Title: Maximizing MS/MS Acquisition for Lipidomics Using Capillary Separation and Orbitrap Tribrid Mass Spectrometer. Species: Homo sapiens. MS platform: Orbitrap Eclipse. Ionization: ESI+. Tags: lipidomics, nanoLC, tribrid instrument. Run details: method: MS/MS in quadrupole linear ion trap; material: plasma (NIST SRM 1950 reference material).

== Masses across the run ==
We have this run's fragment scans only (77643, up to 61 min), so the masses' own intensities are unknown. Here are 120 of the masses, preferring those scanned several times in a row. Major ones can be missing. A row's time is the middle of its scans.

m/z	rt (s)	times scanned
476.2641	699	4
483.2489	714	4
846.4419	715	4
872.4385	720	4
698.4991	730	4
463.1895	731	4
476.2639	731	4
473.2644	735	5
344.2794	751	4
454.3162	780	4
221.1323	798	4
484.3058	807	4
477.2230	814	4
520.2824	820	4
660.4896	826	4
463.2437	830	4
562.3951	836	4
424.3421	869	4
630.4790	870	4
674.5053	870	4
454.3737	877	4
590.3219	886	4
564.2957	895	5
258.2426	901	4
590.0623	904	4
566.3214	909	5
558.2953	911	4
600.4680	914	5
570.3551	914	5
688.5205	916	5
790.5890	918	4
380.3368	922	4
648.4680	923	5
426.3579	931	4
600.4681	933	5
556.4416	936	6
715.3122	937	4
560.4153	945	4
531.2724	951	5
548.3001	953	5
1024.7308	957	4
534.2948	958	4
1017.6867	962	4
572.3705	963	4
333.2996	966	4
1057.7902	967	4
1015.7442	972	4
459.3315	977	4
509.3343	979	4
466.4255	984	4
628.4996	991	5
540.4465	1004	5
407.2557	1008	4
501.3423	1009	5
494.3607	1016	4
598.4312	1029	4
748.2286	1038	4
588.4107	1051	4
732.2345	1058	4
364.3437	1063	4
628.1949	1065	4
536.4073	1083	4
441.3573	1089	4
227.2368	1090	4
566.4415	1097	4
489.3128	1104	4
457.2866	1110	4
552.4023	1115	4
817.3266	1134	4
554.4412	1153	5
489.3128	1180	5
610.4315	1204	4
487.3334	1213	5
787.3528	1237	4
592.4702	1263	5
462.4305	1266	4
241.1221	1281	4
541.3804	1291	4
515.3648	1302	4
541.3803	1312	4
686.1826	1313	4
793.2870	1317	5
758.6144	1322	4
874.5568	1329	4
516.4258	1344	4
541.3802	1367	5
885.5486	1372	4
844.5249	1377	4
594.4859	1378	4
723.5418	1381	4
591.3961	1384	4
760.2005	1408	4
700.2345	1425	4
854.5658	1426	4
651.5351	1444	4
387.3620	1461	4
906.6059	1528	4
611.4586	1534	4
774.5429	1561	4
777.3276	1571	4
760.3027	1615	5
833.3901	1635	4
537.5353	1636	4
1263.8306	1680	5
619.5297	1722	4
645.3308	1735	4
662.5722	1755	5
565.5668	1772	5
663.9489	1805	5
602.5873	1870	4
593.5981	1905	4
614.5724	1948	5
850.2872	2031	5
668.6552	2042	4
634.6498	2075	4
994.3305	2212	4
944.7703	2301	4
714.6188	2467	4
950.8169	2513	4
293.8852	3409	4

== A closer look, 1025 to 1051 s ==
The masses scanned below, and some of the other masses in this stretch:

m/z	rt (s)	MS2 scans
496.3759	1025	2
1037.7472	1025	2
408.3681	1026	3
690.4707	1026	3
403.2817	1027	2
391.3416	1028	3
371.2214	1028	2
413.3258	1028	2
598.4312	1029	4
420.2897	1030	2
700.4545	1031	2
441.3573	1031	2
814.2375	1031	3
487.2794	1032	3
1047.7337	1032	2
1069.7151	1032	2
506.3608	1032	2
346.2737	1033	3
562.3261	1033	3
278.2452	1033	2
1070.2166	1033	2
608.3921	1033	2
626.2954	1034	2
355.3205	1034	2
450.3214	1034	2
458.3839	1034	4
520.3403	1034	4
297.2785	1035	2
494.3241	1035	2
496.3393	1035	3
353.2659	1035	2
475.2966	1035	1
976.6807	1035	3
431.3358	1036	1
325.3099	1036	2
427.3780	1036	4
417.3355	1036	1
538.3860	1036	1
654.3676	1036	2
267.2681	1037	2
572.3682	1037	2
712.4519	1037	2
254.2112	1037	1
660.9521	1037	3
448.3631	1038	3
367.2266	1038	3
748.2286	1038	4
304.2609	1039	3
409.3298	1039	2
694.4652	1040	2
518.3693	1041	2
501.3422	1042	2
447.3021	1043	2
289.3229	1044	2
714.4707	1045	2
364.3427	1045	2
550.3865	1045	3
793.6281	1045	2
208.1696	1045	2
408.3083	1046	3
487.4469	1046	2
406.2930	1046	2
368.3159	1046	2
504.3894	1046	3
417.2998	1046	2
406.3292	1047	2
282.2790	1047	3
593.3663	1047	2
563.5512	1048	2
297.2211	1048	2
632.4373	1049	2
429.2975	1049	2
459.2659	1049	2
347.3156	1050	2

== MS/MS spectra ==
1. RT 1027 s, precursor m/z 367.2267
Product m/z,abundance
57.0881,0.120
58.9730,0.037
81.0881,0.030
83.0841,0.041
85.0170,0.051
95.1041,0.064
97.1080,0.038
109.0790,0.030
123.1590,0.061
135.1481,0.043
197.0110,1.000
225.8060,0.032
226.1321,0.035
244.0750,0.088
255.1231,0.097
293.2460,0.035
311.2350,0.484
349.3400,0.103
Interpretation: Ion formula probably C24H31O3+.

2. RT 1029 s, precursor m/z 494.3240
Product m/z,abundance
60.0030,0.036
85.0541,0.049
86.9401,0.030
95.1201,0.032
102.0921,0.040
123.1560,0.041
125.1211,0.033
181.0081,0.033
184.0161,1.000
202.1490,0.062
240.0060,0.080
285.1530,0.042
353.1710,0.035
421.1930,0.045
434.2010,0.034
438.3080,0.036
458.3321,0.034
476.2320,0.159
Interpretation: Ion formula probably C24H49NO7P+.
Annotated peaks: 184.0161 C7H7NO3P+

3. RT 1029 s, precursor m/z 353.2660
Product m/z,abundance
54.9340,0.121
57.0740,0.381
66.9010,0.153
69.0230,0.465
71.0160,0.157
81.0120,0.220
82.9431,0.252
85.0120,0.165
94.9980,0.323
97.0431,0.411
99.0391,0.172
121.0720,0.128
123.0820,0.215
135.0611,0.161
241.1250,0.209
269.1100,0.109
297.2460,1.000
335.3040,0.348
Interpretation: No annotation.

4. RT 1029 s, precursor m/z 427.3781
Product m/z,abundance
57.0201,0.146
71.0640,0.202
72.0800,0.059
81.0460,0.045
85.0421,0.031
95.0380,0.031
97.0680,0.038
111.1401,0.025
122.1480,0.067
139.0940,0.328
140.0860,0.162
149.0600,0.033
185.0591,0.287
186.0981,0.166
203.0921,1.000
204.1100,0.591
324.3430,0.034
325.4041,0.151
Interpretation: The ion is C26H51O4+. A better scan would help confirm this. Some main peaks are unassigned, so the spectrum may be mixed.

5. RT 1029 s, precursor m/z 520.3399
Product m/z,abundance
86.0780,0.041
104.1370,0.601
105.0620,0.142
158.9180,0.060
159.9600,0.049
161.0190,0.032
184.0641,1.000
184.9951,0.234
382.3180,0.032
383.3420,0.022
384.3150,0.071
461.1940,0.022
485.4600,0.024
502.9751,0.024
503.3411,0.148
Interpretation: Ion formula probably C26H51NO7P+.

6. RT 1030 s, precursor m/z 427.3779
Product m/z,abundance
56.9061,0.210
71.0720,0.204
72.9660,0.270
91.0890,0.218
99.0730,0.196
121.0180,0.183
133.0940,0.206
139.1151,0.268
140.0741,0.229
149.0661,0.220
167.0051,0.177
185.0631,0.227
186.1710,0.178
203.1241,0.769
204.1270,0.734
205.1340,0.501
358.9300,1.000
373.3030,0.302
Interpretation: The ion is C26H51O4+. A better scan would help confirm this. Some main peaks are unassigned, so the spectrum may be mixed.

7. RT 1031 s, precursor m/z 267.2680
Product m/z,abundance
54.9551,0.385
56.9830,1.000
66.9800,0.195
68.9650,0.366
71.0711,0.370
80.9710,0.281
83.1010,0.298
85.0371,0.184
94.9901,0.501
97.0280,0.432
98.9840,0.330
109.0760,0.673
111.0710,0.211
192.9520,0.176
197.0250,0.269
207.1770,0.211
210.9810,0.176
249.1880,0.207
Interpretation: Unknown.

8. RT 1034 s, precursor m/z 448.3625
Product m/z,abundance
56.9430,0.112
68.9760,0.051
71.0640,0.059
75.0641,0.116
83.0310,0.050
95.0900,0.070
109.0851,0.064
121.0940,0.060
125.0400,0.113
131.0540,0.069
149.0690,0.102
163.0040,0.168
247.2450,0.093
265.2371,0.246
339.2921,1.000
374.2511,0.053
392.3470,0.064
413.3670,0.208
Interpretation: Ion formula probably C24H50NO6+. A better scan would help confirm this.

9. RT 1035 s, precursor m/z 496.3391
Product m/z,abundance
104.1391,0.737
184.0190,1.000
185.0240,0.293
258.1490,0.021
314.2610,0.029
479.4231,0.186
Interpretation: The ion is C24H51NO7P+. A better scan would help confirm this. Some main peaks are unassigned, so the spectrum may be mixed.

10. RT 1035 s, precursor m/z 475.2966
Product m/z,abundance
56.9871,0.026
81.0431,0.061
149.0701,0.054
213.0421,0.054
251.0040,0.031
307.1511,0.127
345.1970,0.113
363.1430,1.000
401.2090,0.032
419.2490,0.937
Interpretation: The ion is C28H44O4P+. A better scan would help confirm this.

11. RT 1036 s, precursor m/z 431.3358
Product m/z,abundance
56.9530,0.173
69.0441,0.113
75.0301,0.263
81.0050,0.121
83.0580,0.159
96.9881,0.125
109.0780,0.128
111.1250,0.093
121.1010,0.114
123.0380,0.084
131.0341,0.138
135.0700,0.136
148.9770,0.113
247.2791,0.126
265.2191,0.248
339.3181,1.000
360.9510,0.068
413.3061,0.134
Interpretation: Unknown.

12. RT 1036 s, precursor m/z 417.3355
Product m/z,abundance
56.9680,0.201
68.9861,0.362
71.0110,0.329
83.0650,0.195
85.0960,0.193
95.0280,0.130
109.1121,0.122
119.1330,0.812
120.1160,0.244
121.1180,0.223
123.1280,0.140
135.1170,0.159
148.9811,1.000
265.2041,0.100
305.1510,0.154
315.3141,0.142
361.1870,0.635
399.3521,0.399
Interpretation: No confident match or formula.

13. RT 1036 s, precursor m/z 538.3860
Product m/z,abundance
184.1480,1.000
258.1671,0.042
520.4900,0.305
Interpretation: Ion formula probably C27H57NO7P+. A better scan would help confirm this. Some main peaks are unassigned, so the spectrum may be mixed.

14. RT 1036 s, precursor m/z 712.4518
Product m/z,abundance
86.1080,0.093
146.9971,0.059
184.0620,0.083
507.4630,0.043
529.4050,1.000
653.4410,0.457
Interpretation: Ion formula probably C36H68NNaO9P+. Another ion of the same compound would help confirm this.

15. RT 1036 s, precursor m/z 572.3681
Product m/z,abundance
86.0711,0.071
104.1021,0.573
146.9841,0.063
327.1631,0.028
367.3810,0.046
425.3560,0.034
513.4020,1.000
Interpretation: The ion is C28H56NNaO7P+. Another ion of the same compound would help confirm this.

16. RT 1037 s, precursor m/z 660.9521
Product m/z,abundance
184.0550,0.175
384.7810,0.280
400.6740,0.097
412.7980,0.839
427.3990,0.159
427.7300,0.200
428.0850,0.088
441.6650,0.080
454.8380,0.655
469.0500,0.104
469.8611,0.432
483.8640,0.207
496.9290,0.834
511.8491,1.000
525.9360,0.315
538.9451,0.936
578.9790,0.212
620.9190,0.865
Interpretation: Likely inorganic or metal-containing ion.

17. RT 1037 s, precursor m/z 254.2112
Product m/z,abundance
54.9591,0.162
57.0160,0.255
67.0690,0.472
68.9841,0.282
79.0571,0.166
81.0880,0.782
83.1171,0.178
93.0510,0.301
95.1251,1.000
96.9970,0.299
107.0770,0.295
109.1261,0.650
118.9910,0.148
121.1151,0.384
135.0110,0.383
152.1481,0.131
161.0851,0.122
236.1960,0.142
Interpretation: Ion formula probably C15H28NO2+. Some main peaks are unassigned, so the spectrum may be mixed.

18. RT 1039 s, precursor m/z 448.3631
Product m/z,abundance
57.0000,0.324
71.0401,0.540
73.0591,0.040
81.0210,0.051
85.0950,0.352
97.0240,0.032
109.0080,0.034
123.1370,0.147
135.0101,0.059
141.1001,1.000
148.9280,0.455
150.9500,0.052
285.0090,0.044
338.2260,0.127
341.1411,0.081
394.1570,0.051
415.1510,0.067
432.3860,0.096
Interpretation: The ion is C24H50NO6+. A better scan would help confirm this. Some main peaks are unassigned, so the spectrum may be mixed.

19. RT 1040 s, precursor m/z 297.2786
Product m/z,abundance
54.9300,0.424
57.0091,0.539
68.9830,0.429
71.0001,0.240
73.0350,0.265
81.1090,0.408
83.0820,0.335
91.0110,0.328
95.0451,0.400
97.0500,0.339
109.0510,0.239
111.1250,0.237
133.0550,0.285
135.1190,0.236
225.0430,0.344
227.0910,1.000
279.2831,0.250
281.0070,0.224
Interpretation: Unassigned.

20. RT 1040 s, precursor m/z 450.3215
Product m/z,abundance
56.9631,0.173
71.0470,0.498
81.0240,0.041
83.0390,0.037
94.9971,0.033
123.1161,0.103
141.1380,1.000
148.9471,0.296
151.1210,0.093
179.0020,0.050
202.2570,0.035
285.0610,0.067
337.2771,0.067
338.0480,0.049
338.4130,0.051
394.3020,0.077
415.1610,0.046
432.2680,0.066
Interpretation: Ion formula probably C26H44NO5+. A better scan would help confirm this.

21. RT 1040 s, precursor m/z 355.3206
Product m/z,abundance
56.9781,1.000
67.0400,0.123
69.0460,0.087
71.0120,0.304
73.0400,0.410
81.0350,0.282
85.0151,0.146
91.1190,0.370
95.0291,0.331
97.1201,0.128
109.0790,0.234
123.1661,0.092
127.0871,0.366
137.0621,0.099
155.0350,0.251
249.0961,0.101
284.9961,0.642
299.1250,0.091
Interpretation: Unassigned.

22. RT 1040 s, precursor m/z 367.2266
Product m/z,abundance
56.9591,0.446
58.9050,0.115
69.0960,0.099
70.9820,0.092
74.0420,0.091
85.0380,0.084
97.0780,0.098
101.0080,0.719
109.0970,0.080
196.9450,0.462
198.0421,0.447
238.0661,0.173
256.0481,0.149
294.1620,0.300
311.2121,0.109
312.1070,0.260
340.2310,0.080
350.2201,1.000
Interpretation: Ion formula probably C24H31O3+. Some main peaks are unassigned, so the spectrum may be mixed.

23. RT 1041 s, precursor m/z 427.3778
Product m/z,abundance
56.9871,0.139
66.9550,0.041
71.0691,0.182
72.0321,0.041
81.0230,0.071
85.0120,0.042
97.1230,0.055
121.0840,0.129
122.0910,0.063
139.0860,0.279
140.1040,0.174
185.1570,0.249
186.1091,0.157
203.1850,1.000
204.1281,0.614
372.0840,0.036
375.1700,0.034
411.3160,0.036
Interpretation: The ion is C26H51O4+. A better scan would help confirm this. Some main peaks are unassigned, so the spectrum may be mixed.

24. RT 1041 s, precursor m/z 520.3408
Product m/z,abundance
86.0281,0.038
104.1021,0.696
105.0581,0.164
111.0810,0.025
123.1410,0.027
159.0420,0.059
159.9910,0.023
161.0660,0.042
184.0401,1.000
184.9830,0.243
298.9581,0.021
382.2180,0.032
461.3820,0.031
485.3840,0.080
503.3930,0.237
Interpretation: Ion formula probably C26H51NO7P+.

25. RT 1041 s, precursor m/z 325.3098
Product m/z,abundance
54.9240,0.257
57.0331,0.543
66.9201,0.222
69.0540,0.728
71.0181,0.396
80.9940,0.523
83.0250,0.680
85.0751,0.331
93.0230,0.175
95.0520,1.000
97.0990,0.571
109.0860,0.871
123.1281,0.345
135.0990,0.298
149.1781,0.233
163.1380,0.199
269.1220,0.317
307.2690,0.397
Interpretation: Unknown.

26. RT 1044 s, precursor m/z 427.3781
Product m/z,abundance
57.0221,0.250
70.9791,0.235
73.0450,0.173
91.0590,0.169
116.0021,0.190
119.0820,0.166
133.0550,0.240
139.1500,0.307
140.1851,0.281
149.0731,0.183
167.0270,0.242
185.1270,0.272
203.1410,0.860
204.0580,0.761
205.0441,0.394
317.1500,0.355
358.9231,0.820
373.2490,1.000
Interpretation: The ion is C26H51O4+. A better scan would help confirm this. Some main peaks are unassigned, so the spectrum may be mixed.

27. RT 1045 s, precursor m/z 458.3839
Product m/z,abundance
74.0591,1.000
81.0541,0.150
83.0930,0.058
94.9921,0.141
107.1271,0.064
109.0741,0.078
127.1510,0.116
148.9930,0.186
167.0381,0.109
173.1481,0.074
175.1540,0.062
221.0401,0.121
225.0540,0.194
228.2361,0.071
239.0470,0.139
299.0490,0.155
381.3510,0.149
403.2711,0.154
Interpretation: Ion formula probably C26H52NO5+.

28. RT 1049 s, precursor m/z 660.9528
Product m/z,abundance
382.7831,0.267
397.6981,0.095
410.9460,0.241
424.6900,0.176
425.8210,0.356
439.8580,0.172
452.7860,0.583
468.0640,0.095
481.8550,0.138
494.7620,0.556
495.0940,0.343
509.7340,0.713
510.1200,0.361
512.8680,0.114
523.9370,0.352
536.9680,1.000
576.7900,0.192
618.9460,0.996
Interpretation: Likely inorganic or metal-containing ion.

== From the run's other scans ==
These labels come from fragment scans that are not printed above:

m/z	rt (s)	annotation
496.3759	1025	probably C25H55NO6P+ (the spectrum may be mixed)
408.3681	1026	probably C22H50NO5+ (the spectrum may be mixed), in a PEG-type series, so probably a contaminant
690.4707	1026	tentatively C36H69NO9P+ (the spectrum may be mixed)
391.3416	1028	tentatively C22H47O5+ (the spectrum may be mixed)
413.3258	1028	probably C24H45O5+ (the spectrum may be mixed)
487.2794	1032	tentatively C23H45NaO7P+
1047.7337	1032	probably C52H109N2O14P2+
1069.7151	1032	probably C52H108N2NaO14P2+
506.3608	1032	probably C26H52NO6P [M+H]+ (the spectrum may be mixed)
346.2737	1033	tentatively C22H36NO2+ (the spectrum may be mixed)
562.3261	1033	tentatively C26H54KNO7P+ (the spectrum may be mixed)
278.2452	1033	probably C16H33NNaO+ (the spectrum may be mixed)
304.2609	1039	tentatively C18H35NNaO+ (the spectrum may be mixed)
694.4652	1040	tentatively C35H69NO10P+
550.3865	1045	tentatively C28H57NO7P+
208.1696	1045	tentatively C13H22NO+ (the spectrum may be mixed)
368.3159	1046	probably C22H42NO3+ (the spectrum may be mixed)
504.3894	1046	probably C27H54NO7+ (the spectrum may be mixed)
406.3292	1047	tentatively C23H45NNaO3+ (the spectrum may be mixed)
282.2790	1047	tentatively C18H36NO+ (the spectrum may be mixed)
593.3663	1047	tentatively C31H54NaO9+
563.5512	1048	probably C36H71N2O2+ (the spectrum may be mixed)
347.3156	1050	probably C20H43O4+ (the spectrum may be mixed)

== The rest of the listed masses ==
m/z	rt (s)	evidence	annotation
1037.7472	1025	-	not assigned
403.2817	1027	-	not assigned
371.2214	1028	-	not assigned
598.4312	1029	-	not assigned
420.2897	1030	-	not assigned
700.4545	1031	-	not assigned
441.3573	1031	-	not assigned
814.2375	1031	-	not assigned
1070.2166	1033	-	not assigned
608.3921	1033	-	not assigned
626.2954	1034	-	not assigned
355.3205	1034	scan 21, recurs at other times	not assigned (perhaps background, or a peak's tail)
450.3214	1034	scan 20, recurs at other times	tentatively C26H44NO5+ (perhaps background, or a peak's tail)
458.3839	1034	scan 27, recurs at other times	tentatively C26H52NO5+ (perhaps background, or a peak's tail)
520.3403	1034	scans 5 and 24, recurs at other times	tentatively C26H51NO7P+ (perhaps background, or a peak's tail)
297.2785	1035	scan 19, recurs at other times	not assigned (perhaps background, or a peak's tail)
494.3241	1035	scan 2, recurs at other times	tentatively C24H49NO7P+ (perhaps background, or a peak's tail)
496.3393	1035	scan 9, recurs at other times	probably C24H51NO7P+ (the spectrum may be mixed) (perhaps background, or a peak's tail)
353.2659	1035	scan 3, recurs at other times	not assigned (perhaps background, or a peak's tail)
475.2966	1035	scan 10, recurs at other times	probably C28H44O4P+ (perhaps background, or a peak's tail)
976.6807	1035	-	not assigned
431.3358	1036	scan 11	not assigned
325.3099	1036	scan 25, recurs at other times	not assigned (perhaps background, or a peak's tail)
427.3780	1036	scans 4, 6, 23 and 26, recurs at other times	probably C26H51O4+ (the spectrum may be mixed) (perhaps background, or a peak's tail)
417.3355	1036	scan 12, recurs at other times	not assigned (perhaps background, or a peak's tail)
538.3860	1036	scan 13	tentatively C27H57NO7P+ (the spectrum may be mixed)
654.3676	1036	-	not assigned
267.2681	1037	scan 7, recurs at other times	not assigned (perhaps background, or a peak's tail)
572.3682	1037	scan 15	probably C28H56NNaO7P+
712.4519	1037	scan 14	tentatively C36H68NNaO9P+
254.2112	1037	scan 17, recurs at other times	tentatively C15H28NO2+ (the spectrum may be mixed) (perhaps background, or a peak's tail)
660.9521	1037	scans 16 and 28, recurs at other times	probably an inorganic or metal-containing ion (perhaps background, or a peak's tail)
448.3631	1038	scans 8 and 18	tentatively C24H50NO6+
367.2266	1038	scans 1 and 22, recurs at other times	tentatively C24H31O3+ (perhaps background, or a peak's tail)
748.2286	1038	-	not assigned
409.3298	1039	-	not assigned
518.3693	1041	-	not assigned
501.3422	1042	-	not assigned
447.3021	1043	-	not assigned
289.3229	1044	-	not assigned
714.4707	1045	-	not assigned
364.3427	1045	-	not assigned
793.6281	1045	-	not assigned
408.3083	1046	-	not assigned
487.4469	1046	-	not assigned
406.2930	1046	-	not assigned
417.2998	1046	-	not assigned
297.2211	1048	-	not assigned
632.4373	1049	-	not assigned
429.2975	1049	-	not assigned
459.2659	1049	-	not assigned